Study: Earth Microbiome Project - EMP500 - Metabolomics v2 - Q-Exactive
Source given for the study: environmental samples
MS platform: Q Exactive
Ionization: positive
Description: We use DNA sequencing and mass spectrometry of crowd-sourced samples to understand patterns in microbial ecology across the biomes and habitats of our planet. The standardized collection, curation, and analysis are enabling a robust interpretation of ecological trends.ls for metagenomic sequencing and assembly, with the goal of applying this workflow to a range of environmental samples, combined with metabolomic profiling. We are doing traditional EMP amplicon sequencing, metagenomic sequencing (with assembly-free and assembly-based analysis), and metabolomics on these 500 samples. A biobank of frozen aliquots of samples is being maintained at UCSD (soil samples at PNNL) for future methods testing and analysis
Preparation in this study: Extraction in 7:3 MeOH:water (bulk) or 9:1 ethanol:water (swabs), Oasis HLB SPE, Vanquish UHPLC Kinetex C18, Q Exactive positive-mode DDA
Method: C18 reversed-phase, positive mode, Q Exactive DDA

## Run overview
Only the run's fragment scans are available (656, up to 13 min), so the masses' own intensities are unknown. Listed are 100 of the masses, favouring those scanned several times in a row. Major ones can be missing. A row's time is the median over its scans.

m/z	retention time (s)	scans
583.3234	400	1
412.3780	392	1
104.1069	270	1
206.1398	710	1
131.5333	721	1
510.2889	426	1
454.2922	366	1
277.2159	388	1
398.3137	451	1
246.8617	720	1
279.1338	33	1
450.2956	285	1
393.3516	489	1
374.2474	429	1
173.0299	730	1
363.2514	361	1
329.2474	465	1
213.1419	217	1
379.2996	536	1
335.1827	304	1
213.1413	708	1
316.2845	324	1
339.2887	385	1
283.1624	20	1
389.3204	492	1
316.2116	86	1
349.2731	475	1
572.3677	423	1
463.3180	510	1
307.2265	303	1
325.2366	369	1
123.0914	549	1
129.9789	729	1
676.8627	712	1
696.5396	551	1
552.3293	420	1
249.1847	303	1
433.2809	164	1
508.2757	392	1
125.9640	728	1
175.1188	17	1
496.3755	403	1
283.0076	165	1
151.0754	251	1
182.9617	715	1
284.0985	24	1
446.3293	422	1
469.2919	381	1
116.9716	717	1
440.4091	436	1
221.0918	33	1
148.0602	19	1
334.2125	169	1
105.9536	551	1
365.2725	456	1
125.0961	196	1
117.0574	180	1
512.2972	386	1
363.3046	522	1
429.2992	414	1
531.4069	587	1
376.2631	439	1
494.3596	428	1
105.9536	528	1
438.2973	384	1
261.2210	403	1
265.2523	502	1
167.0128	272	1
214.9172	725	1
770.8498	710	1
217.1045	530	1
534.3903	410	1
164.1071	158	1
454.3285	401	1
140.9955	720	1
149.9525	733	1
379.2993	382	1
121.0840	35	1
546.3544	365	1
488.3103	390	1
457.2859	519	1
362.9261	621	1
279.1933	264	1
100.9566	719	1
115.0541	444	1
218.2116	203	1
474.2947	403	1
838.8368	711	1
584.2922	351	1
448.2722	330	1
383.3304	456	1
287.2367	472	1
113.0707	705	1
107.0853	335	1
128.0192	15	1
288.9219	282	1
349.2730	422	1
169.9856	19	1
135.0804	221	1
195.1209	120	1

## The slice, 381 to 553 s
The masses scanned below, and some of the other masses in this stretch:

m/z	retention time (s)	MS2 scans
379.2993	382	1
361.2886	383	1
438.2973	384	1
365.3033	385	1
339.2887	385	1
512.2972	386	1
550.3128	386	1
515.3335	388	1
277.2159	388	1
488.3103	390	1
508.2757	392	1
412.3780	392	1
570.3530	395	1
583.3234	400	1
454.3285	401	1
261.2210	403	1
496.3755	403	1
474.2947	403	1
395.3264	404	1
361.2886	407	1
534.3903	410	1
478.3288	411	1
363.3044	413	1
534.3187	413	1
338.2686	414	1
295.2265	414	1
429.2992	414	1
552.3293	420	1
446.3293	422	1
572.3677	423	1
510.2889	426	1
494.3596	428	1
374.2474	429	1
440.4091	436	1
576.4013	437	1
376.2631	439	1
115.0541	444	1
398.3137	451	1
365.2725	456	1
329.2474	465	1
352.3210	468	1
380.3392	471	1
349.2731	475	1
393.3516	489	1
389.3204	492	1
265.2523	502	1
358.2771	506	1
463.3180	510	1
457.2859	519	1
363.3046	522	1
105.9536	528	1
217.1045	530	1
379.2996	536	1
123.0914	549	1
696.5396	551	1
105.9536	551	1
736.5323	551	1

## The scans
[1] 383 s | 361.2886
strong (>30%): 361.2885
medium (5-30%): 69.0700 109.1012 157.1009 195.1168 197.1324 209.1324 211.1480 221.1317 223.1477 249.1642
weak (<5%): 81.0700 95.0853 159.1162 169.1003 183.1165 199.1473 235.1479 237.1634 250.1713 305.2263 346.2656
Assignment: Composition C27H37+; not identified further. Confidence 0.99.
Peak assignments:
  361.2885 = C27H37+ precursor
  346.2656 = C26H34+•
  305.2263 = C23H29+ (C4H8 lost)
  250.1713 = C19H22+•
  249.1642 = C19H21+
  237.1634 = C18H21+
  235.1479 = C18H19+
  223.1477 = C17H19+
  221.1317 = C17H17+
  211.1480 = C16H19+
  209.1324 = C16H17+
  199.1473 = C15H19+
  197.1324 = C15H17+
  195.1168 = C15H15+
  183.1165 = C14H15+
  169.1003 = C13H13+
  159.1162 = C12H15+
  157.1009 = C12H13+
  109.1012 = C8H13+
  95.0853 = C7H11+
  81.0700 = C6H9+
  69.0700 = C5H9+

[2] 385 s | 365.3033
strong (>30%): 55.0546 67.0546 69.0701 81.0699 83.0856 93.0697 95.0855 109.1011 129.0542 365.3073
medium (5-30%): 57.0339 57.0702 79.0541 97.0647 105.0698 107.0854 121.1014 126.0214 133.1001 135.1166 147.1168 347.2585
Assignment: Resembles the [M+H-H2O]+ spectrum of MG 16:1 (m/z 311.2581); the precursor differs by +C4H6. Ion formula C23H41O3+. The link is tentative.
Peak assignments:
  365.3073 = C23H41O3+ precursor
  147.1168 = C11H15+
  135.1166 = C10H15+
  133.1001 = C10H13+
  121.1014 = C9H13+
  109.1011 = C8H13+
  107.0854 = C8H11+
  97.0647 = C6H9O+
  95.0855 = C7H11+
  93.0697 = C7H9+
  83.0856 = C6H11+
  81.0699 = C6H9+
  79.0541 = C6H7+
  69.0701 = C5H9+
  67.0546 = C5H7+
  57.0702 = C4H9+
  57.0339 = C3H5O+
  55.0546 = C4H7+

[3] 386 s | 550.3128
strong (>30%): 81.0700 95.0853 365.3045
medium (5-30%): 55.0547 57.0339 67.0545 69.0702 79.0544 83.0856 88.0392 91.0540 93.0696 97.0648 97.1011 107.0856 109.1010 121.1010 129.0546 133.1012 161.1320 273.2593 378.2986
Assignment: Composition C26H49NO9P+; not identified further. Confidence 0.99.
Peak assignments:
  365.3045 = C23H41O3+
  161.1320 = C12H17+
  133.1012 = C10H13+
  129.0546 = C6H9O3+
  121.1010 = C9H13+
  109.1010 = C8H13+
  107.0856 = C8H11+
  97.1011 = C7H13+
  97.0648 = C6H9O+
  95.0853 = C7H11+
  93.0696 = C7H9+
  91.0540 = C7H7+
  88.0392 = C3H6NO2+
  83.0856 = C6H11+
  81.0700 = C6H9+
  79.0544 = C6H7+
  69.0702 = C5H9+
  67.0545 = C5H7+
  57.0339 = C3H5O+
  55.0547 = C4H7+

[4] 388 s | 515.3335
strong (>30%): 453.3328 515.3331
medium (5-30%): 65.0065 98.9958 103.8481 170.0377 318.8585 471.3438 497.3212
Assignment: Tentative composition C29H48NaO6+. Confidence 0.83.
Peak assignments:
  515.3331 = C29H48NaO6+ precursor
  471.3438 = C28H48NaO4+ (CO2 lost)
  453.3328 = C28H46NaO3+ (CH2O3 lost)

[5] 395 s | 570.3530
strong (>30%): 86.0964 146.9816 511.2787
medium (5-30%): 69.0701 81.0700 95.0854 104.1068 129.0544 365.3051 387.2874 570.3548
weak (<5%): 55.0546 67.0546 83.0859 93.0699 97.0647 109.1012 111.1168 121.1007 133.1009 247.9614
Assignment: Ion C28H54NNaO7P+, likely [M+Na]+ of C28H54NO7P; structure open. Confidence 0.92.
Peak assignments:
  570.3548 = C28H54NNaO7P+ precursor
  511.2787 = C25H45NaO7P+ (C3H9N lost)
  387.2874 = C23H40NaO3+
  365.3051 = C23H41O3+
  146.9816 = C2H5NaO4P+
  129.0544 = C6H9O3+
  109.1012 = C8H13+
  104.1068 = C5H14NO+
  97.0647 = C6H9O+
  95.0854 = C7H11+
  86.0964 = C5H12N+
  81.0700 = C6H9+
  69.0701 = C5H9+

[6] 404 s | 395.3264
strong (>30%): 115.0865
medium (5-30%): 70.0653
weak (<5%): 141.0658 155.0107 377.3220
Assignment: Ion C23H43N2O3+, likely [M+H]+ of C23H42N2O3; structure open. Confidence 0.93.
Peak assignments:
  115.0865 = C5H11N2O+
  70.0653 = C4H8N+

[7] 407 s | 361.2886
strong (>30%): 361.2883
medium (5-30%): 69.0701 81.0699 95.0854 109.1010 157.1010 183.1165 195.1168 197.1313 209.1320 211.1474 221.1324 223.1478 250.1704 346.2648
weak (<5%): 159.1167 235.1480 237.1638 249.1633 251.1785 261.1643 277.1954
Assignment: Composition C27H37+; not identified further. Confidence 0.99.
Peak assignments:
  361.2883 = C27H37+ precursor
  346.2648 = C26H34+•
  277.1954 = C21H25+ (C6H12 lost)
  261.1643 = C20H21+
  251.1785 = C19H23+
  250.1704 = C19H22+•
  249.1633 = C19H21+
  237.1638 = C18H21+
  235.1480 = C18H19+
  223.1478 = C17H19+
  221.1324 = C17H17+
  211.1474 = C16H19+
  209.1320 = C16H17+
  197.1313 = C15H17+
  195.1168 = C15H15+
  183.1165 = C14H15+
  159.1167 = C12H15+
  157.1010 = C12H13+
  109.1010 = C8H13+
  95.0854 = C7H11+
  81.0699 = C6H9+
  69.0701 = C5H9+

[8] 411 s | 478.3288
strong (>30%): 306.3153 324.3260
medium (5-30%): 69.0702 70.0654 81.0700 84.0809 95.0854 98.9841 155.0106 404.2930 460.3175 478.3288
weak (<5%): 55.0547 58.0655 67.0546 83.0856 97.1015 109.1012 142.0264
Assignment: Lipid LPE O-19:2 (C24H48NO6P, [M+H]+); chains and positions are not fixed. Confidence 0.90.
Peak assignments:
  478.3288 = C24H49NO6P+ precursor
  460.3175 = C24H47NO5P+ (H2O lost)
  404.2930 = C21H43NO4P+ (C3H6O2 lost)
  324.3260 = C21H42NO+
  306.3153 = C21H40N+
  155.0106 = C3H8O5P+
  109.1012 = C8H13+
  98.9841 = H4O4P+
  97.1015 = C7H13+
  95.0854 = C7H11+
  84.0809 = C5H10N+
  83.0856 = C6H11+
  81.0700 = C6H9+
  70.0654 = C4H8N+
  69.0702 = C5H9+
  55.0547 = C4H7+

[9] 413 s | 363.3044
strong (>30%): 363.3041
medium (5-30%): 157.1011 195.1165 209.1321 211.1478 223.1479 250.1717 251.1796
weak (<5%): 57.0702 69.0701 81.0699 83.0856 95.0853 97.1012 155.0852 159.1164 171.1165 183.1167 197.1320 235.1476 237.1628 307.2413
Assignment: Composition C27H39+; not identified further. Confidence 0.91.
Peak assignments:
  363.3041 = C27H39+ precursor
  307.2413 = C23H31+ (C4H8 lost)
  251.1796 = C19H23+
  250.1717 = C19H22+•
  237.1628 = C18H21+
  235.1476 = C18H19+
  223.1479 = C17H19+
  211.1478 = C16H19+
  209.1321 = C16H17+
  197.1320 = C15H17+
  195.1165 = C15H15+
  183.1167 = C14H15+
  171.1165 = C13H15+
  159.1164 = C12H15+
  157.1011 = C12H13+
  155.0852 = C12H11+
  97.1012 = C7H13+
  95.0853 = C7H11+
  83.0856 = C6H11+
  81.0699 = C6H9+
  69.0701 = C5H9+
  57.0702 = C4H9+

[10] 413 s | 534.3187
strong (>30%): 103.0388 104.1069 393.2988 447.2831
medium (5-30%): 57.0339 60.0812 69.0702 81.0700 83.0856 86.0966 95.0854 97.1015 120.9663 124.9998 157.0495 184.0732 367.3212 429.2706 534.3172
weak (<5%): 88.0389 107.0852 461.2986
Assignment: Composition C31H45NNaO5+; not identified further. This ion alone may not settle the call. Confidence 0.94.
Peak assignments:
  534.3172 = C31H45NNaO5+ precursor
  393.2988 = C24H41O4+
  157.0495 = C7H9O4+
  107.0852 = C8H11+
  104.1069 = C5H14NO+
  103.0388 = C4H7O3+
  97.1015 = C7H13+
  95.0854 = C7H11+
  88.0389 = C3H6NO2+
  86.0966 = C5H12N+
  83.0856 = C6H11+
  81.0700 = C6H9+
  69.0702 = C5H9+
  60.0812 = C3H10N+
  57.0339 = C3H5O+

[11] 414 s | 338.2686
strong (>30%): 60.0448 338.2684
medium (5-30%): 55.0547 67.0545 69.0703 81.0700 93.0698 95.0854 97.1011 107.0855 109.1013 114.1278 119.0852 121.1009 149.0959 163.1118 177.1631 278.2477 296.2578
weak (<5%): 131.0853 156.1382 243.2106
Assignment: Composition C20H36NO3+; not identified further. Confidence 1.00.
Peak assignments:
  338.2684 = C20H36NO3+ precursor
  296.2578 = C18H34NO2+ (C2H2O lost)
  278.2477 = C18H32NO+ (C2H4O2 lost)
  243.2106 = C18H27+
  177.1631 = C13H21+
  163.1118 = C11H15O+
  156.1382 = C9H18NO+
  149.0959 = C10H13O+
  131.0853 = C10H11+
  121.1009 = C9H13+
  119.0852 = C9H11+
  114.1278 = C7H16N+
  109.1013 = C8H13+
  107.0855 = C8H11+
  97.1011 = C7H13+
  95.0854 = C7H11+
  93.0698 = C7H9+
  81.0700 = C6H9+
  69.0703 = C5H9+
  67.0545 = C5H7+
  60.0448 = C2H6NO+
  55.0547 = C4H7+

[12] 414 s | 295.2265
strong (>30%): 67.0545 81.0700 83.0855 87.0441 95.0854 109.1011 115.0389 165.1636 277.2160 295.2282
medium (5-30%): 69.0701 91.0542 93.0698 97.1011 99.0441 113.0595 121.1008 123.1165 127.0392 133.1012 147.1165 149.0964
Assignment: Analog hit: FA 18:2 | [M+H-H2O]+ | delta +31.9898 | +O2. That gives C18H31O3+. The scaffold is a hypothesis.
Peak assignments:
  295.2282 = C18H31O3+ precursor
  147.1165 = C11H15+
  133.1012 = C10H13+
  127.0392 = C6H7O3+
  123.1165 = C9H15+
  121.1008 = C9H13+
  115.0389 = C5H7O3+
  113.0595 = C6H9O2+
  109.1011 = C8H13+
  99.0441 = C5H7O2+
  97.1011 = C7H13+
  95.0854 = C7H11+
  93.0698 = C7H9+
  91.0542 = C7H7+
  87.0441 = C4H7O2+
  83.0855 = C6H11+
  81.0700 = C6H9+
  69.0701 = C5H9+
  67.0545 = C5H7+

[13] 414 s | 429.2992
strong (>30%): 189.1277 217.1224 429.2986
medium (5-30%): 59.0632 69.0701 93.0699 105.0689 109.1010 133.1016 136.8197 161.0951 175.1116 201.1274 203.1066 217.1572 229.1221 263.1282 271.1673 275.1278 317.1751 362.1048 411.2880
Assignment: Composition C27H41O4+; not identified further. Confidence 0.98.
Peak assignments:
  429.2986 = C27H41O4+ precursor
  411.2880 = C27H39O3+ (H2O lost)
  317.1751 = C19H25O4+
  275.1278 = C16H19O4+
  263.1282 = C15H19O4+
  229.1221 = C15H17O2+
  217.1224 = C14H17O2+
  203.1066 = C13H15O2+
  201.1274 = C14H17O+
  189.1277 = C13H17O+
  175.1116 = C12H15O+
  161.0951 = C11H13O+
  133.1016 = C10H13+
  109.1010 = C8H13+
  105.0689 = C8H9+
  93.0699 = C7H9+
  69.0701 = C5H9+

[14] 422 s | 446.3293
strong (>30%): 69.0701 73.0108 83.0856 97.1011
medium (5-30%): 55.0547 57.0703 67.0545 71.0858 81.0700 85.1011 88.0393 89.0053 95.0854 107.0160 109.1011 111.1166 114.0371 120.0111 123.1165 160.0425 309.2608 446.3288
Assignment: Composition C24H48NO4S+; not identified further. Confidence 0.97.
Peak assignments:
  446.3288 = C24H48NO4S+ precursor
  309.2608 = C20H37S+
  160.0425 = C6H10NO2S+
  123.1165 = C9H15+
  120.0111 = C3H6NO2S+
  114.0371 = C5H8NS+
  111.1166 = C8H15+
  109.1011 = C8H13+
  107.0160 = C3H7O2S+
  97.1011 = C7H13+
  95.0854 = C7H11+
  89.0053 = C3H5OS+
  88.0393 = C3H6NO2+
  85.1011 = C6H13+
  83.0856 = C6H11+
  81.0700 = C6H9+
  73.0108 = C3H5S+
  71.0858 = C5H11+
  69.0701 = C5H9+
  67.0545 = C5H7+
  57.0703 = C4H9+
  55.0547 = C4H7+

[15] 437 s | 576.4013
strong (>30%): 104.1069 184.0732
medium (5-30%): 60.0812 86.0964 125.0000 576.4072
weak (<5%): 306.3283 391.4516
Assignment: [M+H]+ of LPC 22:2, C30H58NO7P (rule-based lipid annotation). The chain is known only by its carbons and double bonds.
Peak assignments:
  576.4072 = C30H59NO7P+ precursor
  184.0732 = C5H15NO4P+
  125.0000 = C2H6O4P+
  104.1069 = C5H14NO+
  86.0964 = C5H12N+
  60.0812 = C3H10N+

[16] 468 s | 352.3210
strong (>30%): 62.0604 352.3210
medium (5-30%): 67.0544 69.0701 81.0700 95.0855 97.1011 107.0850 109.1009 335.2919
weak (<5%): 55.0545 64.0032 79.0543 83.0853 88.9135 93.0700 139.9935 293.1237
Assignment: NAE 20:2, C22H41NO2, [M+H]+; N-acylethanolamine by its class-specific fragments.
Peak assignments:
  352.3210 = C22H42NO2+ precursor
  109.1009 = C8H13+
  107.0850 = C8H11+
  97.1011 = C7H13+
  95.0855 = C7H11+
  93.0700 = C7H9+
  81.0700 = C6H9+
  69.0701 = C5H9+
  67.0544 = C5H7+
  62.0604 = C2H8NO+
  55.0545 = C4H7+

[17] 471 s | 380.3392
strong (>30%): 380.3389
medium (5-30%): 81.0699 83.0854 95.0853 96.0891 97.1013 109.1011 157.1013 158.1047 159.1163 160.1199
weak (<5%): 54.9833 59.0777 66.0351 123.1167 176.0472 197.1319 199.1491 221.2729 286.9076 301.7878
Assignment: Tentative composition C28H43+. The selected precursor is its M+1 isotope peak. Confidence 0.88.

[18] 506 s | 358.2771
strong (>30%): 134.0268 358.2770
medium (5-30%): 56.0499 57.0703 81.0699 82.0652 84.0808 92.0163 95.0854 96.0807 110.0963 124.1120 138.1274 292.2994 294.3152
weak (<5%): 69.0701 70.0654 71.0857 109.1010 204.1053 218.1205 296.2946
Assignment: Ranked ion formulas (unconfirmed): C20H40NO2S+, score 0.89. Top candidate: [M+H]+ of C20H39NO2S. If C20H40NO2S+: peaks explained: 296.2946 C19H38NO+, 294.3152 C20H40N+, 292.2994 C20H38N+, 218.1205 C10H20NO2S+, 204.1053 C9H18NO2S+, 138.1274 C9H16N+, 134.0268 C4H8NO2S+, 124.1120 C8H14N+, 110.0963 C7H12N+, 109.1010 C8H13+, 96.0807 C6H10N+, 95.0854 C7H11+, 92.0163 C2H6NOS+, 84.0808 C5H10N+, 82.0652 C5H8N+, 81.0699 C6H9+, 71.0857 C5H11+, 70.0654 C4H8N+, 69.0701 C5H9+, 57.0703 C4H9+, 56.0499 C3H6N+. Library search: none.

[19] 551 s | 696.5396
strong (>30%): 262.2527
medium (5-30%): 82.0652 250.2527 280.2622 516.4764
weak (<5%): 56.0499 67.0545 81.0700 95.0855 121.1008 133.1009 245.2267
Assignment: Ion C40H74NO8+, likely [M+H]+ of C40H73NO8; structure open. Confidence 0.91. Likely class: Sphingolipids.
Peak assignments:
  516.4764 = C34H62NO2+
  262.2527 = C18H32N+
  250.2527 = C17H32N+
  95.0855 = C7H11+
  82.0652 = C5H8N+
  81.0700 = C6H9+

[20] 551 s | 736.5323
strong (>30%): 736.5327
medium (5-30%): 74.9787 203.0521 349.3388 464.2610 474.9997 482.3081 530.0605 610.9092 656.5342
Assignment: A weak lead: HexCer 34:2;O3, C40H75NO9, [M+Na]+. Confidence 0.56.
Peak assignments:
  736.5327 = C40H75NNaO9+ precursor
  482.3081 = C24H45NNaO7+
  464.2610 = C23H39NNaO7+
  203.0521 = C6H12NaO6+

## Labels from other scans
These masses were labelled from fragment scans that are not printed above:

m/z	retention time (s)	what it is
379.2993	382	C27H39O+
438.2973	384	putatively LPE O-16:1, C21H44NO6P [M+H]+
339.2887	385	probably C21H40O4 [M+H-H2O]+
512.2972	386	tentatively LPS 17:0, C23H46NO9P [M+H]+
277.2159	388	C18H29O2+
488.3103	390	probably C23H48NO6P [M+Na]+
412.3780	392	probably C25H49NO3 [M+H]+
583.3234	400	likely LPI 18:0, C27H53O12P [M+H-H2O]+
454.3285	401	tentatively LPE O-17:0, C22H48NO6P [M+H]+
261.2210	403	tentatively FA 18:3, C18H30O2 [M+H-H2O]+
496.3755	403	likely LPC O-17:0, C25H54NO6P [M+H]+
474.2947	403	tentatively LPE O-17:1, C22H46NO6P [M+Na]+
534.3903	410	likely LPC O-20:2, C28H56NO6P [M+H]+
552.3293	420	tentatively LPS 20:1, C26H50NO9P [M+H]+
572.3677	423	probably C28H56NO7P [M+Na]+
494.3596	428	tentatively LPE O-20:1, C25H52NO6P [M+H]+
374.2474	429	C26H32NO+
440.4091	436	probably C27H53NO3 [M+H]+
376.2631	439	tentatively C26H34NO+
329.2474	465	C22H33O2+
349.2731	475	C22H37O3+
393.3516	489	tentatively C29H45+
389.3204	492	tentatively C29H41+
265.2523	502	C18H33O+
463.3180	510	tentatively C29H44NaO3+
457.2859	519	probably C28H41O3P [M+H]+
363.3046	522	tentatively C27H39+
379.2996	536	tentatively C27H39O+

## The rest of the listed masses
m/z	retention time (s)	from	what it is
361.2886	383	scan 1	C27H37+
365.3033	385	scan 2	C23H41O3+
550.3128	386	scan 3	C26H49NO9P+
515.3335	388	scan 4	tentatively C29H48NaO6+
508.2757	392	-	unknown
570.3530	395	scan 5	probably C28H54NO7P [M+Na]+
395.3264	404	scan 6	probably C23H42N2O3 [M+H]+
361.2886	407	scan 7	C27H37+
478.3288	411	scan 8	LPE O-19:2, C24H48NO6P [M+H]+
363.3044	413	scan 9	C27H39+
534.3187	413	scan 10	probably C31H45NNaO5+
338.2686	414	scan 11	C20H36NO3+
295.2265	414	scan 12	C18H31O3+
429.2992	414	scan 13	C27H41O4+
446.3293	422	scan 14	C24H48NO4S+
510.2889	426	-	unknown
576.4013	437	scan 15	LPC 22:2, C30H58NO7P [M+H]+
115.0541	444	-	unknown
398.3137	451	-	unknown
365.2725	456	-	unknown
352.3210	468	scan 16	NAE 20:2, C22H41NO2 [M+H]+
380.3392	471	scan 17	perhaps an isotope peak of C28H43+
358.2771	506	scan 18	unknown
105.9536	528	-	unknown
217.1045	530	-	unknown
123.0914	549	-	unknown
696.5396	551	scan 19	probably C40H73NO8 [M+H]+
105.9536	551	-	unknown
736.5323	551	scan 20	tentatively HexCer 34:2;O3, C40H75NO9 [M+Na]+